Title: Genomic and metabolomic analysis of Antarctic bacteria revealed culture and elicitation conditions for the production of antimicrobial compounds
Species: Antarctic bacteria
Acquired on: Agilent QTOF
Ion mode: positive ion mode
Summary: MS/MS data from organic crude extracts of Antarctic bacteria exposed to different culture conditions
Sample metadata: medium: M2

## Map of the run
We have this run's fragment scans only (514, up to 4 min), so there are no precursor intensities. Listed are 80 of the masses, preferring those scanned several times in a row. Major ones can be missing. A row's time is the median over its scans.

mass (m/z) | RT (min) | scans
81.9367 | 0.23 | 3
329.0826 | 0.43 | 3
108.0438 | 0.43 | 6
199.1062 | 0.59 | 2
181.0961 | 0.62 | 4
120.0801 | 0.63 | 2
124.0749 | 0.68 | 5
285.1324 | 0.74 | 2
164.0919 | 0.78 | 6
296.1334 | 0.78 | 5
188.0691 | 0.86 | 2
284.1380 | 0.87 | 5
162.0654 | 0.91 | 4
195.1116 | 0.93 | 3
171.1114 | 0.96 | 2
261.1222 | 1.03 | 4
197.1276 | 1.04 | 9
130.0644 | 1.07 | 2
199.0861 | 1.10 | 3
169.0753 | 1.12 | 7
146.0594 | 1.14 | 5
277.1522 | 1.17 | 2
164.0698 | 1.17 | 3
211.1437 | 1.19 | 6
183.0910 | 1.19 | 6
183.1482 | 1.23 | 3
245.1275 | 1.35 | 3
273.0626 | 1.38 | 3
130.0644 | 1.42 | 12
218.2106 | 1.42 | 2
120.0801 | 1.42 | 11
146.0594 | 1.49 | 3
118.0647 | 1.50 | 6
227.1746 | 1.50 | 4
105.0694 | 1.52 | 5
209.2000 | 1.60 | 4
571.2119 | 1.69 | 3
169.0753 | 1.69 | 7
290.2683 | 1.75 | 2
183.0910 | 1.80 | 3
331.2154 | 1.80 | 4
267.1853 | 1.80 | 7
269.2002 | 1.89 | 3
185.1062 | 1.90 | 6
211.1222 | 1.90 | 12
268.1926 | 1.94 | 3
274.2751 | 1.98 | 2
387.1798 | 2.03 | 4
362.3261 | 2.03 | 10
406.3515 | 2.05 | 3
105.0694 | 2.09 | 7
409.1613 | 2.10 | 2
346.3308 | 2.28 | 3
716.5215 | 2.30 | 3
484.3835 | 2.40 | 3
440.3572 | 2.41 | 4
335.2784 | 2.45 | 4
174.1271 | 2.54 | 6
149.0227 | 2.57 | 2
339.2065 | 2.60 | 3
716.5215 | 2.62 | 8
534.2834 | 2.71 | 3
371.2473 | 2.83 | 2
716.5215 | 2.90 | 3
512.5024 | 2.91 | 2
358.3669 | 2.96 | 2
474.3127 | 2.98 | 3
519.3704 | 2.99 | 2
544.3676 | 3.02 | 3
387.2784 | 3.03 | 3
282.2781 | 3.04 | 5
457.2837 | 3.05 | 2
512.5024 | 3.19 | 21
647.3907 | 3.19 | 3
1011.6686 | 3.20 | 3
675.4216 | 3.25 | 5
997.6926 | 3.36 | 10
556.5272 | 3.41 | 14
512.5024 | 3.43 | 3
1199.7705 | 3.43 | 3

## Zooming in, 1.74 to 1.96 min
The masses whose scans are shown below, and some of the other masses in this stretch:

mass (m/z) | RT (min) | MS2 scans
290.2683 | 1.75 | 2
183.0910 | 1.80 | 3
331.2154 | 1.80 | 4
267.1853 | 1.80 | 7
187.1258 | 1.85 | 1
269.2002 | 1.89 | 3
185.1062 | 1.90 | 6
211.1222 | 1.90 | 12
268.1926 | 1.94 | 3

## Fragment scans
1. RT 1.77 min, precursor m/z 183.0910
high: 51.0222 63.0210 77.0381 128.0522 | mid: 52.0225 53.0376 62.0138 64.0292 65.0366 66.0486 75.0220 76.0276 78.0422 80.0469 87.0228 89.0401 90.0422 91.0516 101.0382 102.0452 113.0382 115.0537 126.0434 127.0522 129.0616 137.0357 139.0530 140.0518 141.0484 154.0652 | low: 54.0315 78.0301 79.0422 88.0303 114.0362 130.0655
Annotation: C12H11N2+; most likely C12H10N2 as [M+H]+. No structure assigned. (p = 0.97).
Chance of each structure for C12H10N2 [M+H]+: 0.07 5,10-dihydrophenazine, c1ccc2c(c1)Nc1ccccc1N2; 0.05 9H-carbazol-3-amine, Nc1ccc2[nH]c3ccccc3c2c1; 0.88 none of these
Peak assignments: 51.0222: C4H3+; 53.0376: C4H5+; 77.0381: C6H5+; 101.0382: C8H5+; 113.0382: C9H5+; 115.0537: C9H7+; 127.0522: C10H7+; 130.0655: C9H8N+; 139.0530: C11H7+; 154.0652: C11H8N+

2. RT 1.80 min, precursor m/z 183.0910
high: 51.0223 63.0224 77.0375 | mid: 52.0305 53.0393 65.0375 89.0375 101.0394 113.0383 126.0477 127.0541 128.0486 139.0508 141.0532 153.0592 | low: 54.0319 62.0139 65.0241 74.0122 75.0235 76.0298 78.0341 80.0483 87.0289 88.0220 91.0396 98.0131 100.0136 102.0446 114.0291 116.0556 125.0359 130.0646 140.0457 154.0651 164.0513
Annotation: C12H11N2+; most likely C12H10N2 as [M+H]+. No structure assigned. (p = 0.96).
Chance of each structure for C12H10N2 [M+H]+: 0.07 5,10-dihydrophenazine, c1ccc2c(c1)Nc1ccccc1N2; 0.05 9H-carbazol-3-amine, Nc1ccc2[nH]c3ccccc3c2c1; 0.88 none of these
Peak assignments: 51.0223: C4H3+; 53.0393: C4H5+; 63.0224: C5H3+; 65.0375: C5H5+; 77.0375: C6H5+; 78.0341: C5H4N+; 80.0483: C5H6N+; 89.0375: C7H5+; 101.0394: C8H5+; 113.0383: C9H5+; 127.0541: C10H7+; 128.0486: C9H6N+; 130.0646: C9H8N+; 154.0651: C11H8N+

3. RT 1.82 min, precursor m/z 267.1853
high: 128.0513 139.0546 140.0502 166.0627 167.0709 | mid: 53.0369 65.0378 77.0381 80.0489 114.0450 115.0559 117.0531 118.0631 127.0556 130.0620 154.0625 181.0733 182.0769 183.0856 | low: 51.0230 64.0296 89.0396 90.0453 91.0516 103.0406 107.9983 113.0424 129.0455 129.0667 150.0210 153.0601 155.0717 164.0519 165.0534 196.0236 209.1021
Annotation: The ion is C18H23N2+. This scan alone may not settle the call.

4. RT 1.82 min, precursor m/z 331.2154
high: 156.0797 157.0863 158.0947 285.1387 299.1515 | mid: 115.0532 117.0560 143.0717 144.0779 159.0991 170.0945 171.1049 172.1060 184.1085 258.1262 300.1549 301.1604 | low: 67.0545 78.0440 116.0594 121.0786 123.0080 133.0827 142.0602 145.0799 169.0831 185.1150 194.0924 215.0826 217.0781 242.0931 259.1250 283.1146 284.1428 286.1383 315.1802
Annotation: Tentatively CN1C(=CC2=[N+](C)c3ccccc3C2(C)C)C(C)(C)c2ccccc21 (C23H27N2, [M]+). Much of the strong signal is not assigned to this ion.

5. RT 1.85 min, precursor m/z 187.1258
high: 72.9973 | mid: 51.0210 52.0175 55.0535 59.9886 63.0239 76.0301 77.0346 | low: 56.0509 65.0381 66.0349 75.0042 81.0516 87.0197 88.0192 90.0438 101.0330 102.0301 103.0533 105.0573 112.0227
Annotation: C9H19N2S+; most likely C9H18N2S as [M+H]+. No structure assigned. This scan alone may not settle the call. (p = 0.85).
Peak assignments: 52.0175: C3H2N+; 55.0535: C4H7+; 56.0509: C3H6N+; 59.9886: CH2NS+; 63.0239: C5H3+; 65.0381: C5H5+; 66.0349: C4H4N+

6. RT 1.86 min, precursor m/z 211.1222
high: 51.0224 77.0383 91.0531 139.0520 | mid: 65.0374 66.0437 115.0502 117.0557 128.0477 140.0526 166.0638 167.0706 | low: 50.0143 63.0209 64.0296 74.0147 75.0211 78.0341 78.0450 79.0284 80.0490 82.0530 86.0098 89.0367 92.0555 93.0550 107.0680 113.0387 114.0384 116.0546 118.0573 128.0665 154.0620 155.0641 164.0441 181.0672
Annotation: C14H15N2+; most likely C14H14N2 as [M+H]+. No structure assigned. (p = 0.87).
Chance of each structure for C14H14N2 [M+H]+: 0.07 N,N-diphenylaziridin-1-amine, c1ccc(N(c2ccccc2)N2CC2)cc1; 0.05 2-ethenyl-1,1-diphenylhydrazine, C=CNN(c1ccccc1)c1ccccc1; 0.88 none of these
Peak assignments: 51.0224: C4H3+; 65.0374: C5H5+; 77.0383: C6H5+; 78.0341: C5H4N+; 79.0284: C4H3N2+; 80.0490: C5H6N+; 89.0367: C7H5+; 91.0531: C7H7+; 113.0387: C9H5+; 128.0477: C9H6N+; 166.0638: C12H8N+

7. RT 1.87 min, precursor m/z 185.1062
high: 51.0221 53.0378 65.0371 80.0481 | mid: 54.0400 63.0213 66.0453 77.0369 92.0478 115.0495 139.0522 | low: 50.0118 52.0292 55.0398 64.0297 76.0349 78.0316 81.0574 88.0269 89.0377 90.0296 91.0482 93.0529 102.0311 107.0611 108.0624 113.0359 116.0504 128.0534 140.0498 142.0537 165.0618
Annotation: C12H13N2+; most likely C12H12N2 as [M+H]+. No structure assigned. (p = 0.99).
Peak assignments: 51.0221: C4H3+; 53.0378: C4H5+; 63.0213: C5H3+; 65.0371: C5H5+; 77.0369: C6H5+; 80.0481: C5H6N+; 89.0377: C7H5+; 92.0478: C6H6N+; 107.0611: C6H7N2+; 116.0504: C8H6N+; 139.0522: C11H7+; 140.0498: C10H6N+

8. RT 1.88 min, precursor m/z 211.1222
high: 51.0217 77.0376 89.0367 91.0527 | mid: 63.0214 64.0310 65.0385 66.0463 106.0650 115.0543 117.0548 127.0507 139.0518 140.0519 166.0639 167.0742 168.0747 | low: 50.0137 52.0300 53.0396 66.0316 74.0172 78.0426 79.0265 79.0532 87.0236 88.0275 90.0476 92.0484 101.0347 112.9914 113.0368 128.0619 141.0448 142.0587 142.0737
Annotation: C14H15N2+; most likely C14H14N2 as [M+H]+. No structure assigned. (p = 0.88).
Chance of each structure for C14H14N2 [M+H]+: 0.07 N,N-diphenylaziridin-1-amine, c1ccc(N(c2ccccc2)N2CC2)cc1; 0.05 2-ethenyl-1,1-diphenylhydrazine, C=CNN(c1ccccc1)c1ccccc1; 0.88 none of these
Peak assignments: 51.0217: C4H3+; 53.0396: C4H5+; 63.0214: C5H3+; 65.0385: C5H5+; 77.0376: C6H5+; 79.0532: C6H7+; 89.0367: C7H5+; 91.0527: C7H7+; 92.0484: C6H6N+; 106.0650: C7H8N+; 113.0368: C9H5+; 115.0543: C9H7+; 141.0448: C9H5N2+; 166.0639: C12H8N+

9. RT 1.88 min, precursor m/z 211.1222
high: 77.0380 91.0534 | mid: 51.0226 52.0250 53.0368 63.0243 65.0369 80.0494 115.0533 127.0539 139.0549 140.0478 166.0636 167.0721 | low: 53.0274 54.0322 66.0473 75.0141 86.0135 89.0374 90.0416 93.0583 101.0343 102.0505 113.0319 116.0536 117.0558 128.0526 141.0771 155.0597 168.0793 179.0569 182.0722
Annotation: C14H15N2+; most likely C14H14N2 as [M+H]+. No structure assigned. (p = 0.87).
Chance of each structure for C14H14N2 [M+H]+: 0.07 N,N-diphenylaziridin-1-amine, c1ccc(N(c2ccccc2)N2CC2)cc1; 0.05 2-ethenyl-1,1-diphenylhydrazine, C=CNN(c1ccccc1)c1ccccc1; 0.88 none of these
Peak assignments: 51.0226: C4H3+; 53.0368: C4H5+; 54.0322: C3H4N+; 63.0243: C5H3+; 65.0369: C5H5+; 77.0380: C6H5+; 80.0494: C5H6N+; 89.0374: C7H5+; 91.0534: C7H7+; 115.0533: C9H7+; 127.0539: C10H7+; 139.0549: C11H7+; 140.0478: C10H6N+; 155.0597: C10H7N2+; 166.0636: C12H8N+; 168.0793: C12H10N+

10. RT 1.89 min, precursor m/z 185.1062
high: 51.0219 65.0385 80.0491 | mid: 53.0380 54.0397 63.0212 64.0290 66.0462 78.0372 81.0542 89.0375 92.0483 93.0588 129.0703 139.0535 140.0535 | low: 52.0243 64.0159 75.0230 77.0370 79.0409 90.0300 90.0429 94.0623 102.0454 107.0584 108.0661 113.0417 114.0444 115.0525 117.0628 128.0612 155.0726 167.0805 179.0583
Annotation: C12H13N2+; most likely C12H12N2 as [M+H]+. No structure assigned. (p = 0.98).
Peak assignments: 51.0219: C4H3+; 53.0380: C4H5+; 63.0212: C5H3+; 65.0385: C5H5+; 77.0370: C6H5+; 80.0491: C5H6N+; 89.0375: C7H5+; 92.0483: C6H6N+; 107.0584: C6H7N2+; 115.0525: C9H7+; 129.0703: C10H9+; 139.0535: C11H7+

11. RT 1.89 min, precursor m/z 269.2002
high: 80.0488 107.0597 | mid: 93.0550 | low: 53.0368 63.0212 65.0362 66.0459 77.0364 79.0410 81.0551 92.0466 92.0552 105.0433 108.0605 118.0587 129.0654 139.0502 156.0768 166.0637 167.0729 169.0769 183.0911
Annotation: Likely 6PPD, CC(C)CC(C)Nc1ccc(Nc2ccccc2)cc1 (C18H24N2, [M+H]+). (p = 0.88).
Chance of each structure for C18H24N2 [M+H]+: 0.88 6PPD, CC(C)CC(C)Nc1ccc(Nc2ccccc2)cc1; 0.04 4-N-hexan-2-yl-1-N-phenylbenzene-1,4-diamine, CCCCC(C)Nc1ccc(Nc2ccccc2)cc1; 0.08 none of these
Peak assignments: 53.0368: C4H5+; 63.0212: C5H3+; 80.0488: C5H6N+; 105.0433: C6H5N2+; 107.0597: C6H7N2+; 169.0769: C11H9N2+; 183.0911: C12H11N2+

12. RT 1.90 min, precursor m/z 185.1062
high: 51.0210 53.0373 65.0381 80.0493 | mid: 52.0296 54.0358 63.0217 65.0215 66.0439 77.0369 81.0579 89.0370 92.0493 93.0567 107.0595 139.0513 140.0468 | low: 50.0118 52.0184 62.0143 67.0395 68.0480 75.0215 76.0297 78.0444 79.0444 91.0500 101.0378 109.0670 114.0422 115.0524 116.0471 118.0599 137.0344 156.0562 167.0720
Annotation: C12H13N2+; most likely C12H12N2 as [M+H]+. No structure assigned. (p = 0.97).
Peak assignments: 52.0184: C3H2N+; 53.0373: C4H5+; 63.0217: C5H3+; 65.0381: C5H5+; 77.0369: C6H5+; 80.0493: C5H6N+; 89.0370: C7H5+; 92.0493: C6H6N+; 101.0378: C8H5+; 107.0595: C6H7N2+; 115.0524: C9H7+

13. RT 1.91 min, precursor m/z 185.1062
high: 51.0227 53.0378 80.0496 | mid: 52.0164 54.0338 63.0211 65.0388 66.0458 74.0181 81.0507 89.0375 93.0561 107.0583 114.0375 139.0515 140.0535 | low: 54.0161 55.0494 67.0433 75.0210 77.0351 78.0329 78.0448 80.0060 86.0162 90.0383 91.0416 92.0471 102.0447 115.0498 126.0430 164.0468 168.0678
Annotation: C12H13N2+; most likely C12H12N2 as [M+H]+. No structure assigned. (p = 0.96).
Peak assignments: 51.0227: C4H3+; 52.0164: C3H2N+; 53.0378: C4H5+; 54.0338: C3H4N+; 63.0211: C5H3+; 65.0388: C5H5+; 78.0329: C5H4N+; 80.0496: C5H6N+; 89.0375: C7H5+

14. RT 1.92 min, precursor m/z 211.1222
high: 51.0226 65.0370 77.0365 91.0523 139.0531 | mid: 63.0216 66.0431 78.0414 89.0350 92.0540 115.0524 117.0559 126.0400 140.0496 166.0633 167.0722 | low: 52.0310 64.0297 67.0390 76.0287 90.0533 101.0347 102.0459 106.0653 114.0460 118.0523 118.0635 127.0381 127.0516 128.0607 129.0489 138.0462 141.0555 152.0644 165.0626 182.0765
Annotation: C14H15N2+; most likely C14H14N2 as [M+H]+. No structure assigned. (p = 0.87).
Chance of each structure for C14H14N2 [M+H]+: 0.07 N,N-diphenylaziridin-1-amine, c1ccc(N(c2ccccc2)N2CC2)cc1; 0.05 2-ethenyl-1,1-diphenylhydrazine, C=CNN(c1ccccc1)c1ccccc1; 0.88 none of these
Peak assignments: 51.0226: C4H3+; 63.0216: C5H3+; 65.0370: C5H5+; 91.0523: C7H7+; 106.0653: C7H8N+; 115.0524: C9H7+; 118.0635: C8H8N+; 139.0531: C11H7+; 140.0496: C10H6N+; 166.0633: C12H8N+

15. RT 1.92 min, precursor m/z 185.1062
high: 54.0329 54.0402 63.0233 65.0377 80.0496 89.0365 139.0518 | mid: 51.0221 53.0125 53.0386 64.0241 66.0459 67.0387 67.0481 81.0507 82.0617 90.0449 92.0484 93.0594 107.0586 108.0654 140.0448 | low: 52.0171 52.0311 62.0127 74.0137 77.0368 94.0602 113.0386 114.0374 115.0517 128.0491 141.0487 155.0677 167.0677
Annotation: C12H13N2+; most likely C12H12N2 as [M+H]+. No structure assigned. (p = 0.96).
Peak assignments: 51.0221: C4H3+; 52.0171: C3H2N+; 53.0125: C2HN2+; 53.0386: C4H5+; 54.0329: C3H4N+; 63.0233: C5H3+; 65.0377: C5H5+; 77.0368: C6H5+; 80.0496: C5H6N+; 92.0484: C6H6N+; 107.0586: C6H7N2+; 113.0386: C9H5+; 128.0491: C9H6N+

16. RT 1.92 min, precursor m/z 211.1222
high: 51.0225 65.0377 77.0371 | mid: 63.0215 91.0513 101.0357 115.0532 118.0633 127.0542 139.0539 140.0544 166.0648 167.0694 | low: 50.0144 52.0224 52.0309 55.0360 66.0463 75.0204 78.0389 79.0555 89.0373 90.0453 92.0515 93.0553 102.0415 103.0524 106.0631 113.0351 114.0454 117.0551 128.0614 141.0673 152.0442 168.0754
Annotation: C14H15N2+; most likely C14H14N2 as [M+H]+. No structure assigned. (p = 0.89).
Chance of each structure for C14H14N2 [M+H]+: 0.07 N,N-diphenylaziridin-1-amine, c1ccc(N(c2ccccc2)N2CC2)cc1; 0.05 2-ethenyl-1,1-diphenylhydrazine, C=CNN(c1ccccc1)c1ccccc1; 0.88 none of these
Peak assignments: 51.0225: C4H3+; 63.0215: C5H3+; 65.0377: C5H5+; 77.0371: C6H5+; 79.0555: C6H7+; 89.0373: C7H5+; 103.0524: C8H7+; 115.0532: C9H7+; 118.0633: C8H8N+; 127.0542: C10H7+; 139.0539: C11H7+; 166.0648: C12H8N+

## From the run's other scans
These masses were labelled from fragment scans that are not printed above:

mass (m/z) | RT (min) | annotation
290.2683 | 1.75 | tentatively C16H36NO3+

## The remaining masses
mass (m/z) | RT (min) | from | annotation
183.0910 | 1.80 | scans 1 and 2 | probably C12H10N2 [M+H]+
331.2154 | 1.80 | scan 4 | tentatively CN1C(=CC2=[N+](C)c3ccccc3C2(C)C)C(C)(C)c2ccccc21, C23H27N2 [M]+ (the spectrum may be mixed), usually a lab contaminant
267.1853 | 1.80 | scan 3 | probably C18H23N2+
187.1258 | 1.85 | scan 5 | probably C9H18N2S [M+H]+
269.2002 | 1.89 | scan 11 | likely 6PPD, C18H24N2 [M+H]+, usually a lab contaminant
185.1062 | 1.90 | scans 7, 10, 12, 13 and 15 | probably C12H12N2 [M+H]+
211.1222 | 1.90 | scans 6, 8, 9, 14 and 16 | probably C14H14N2 [M+H]+
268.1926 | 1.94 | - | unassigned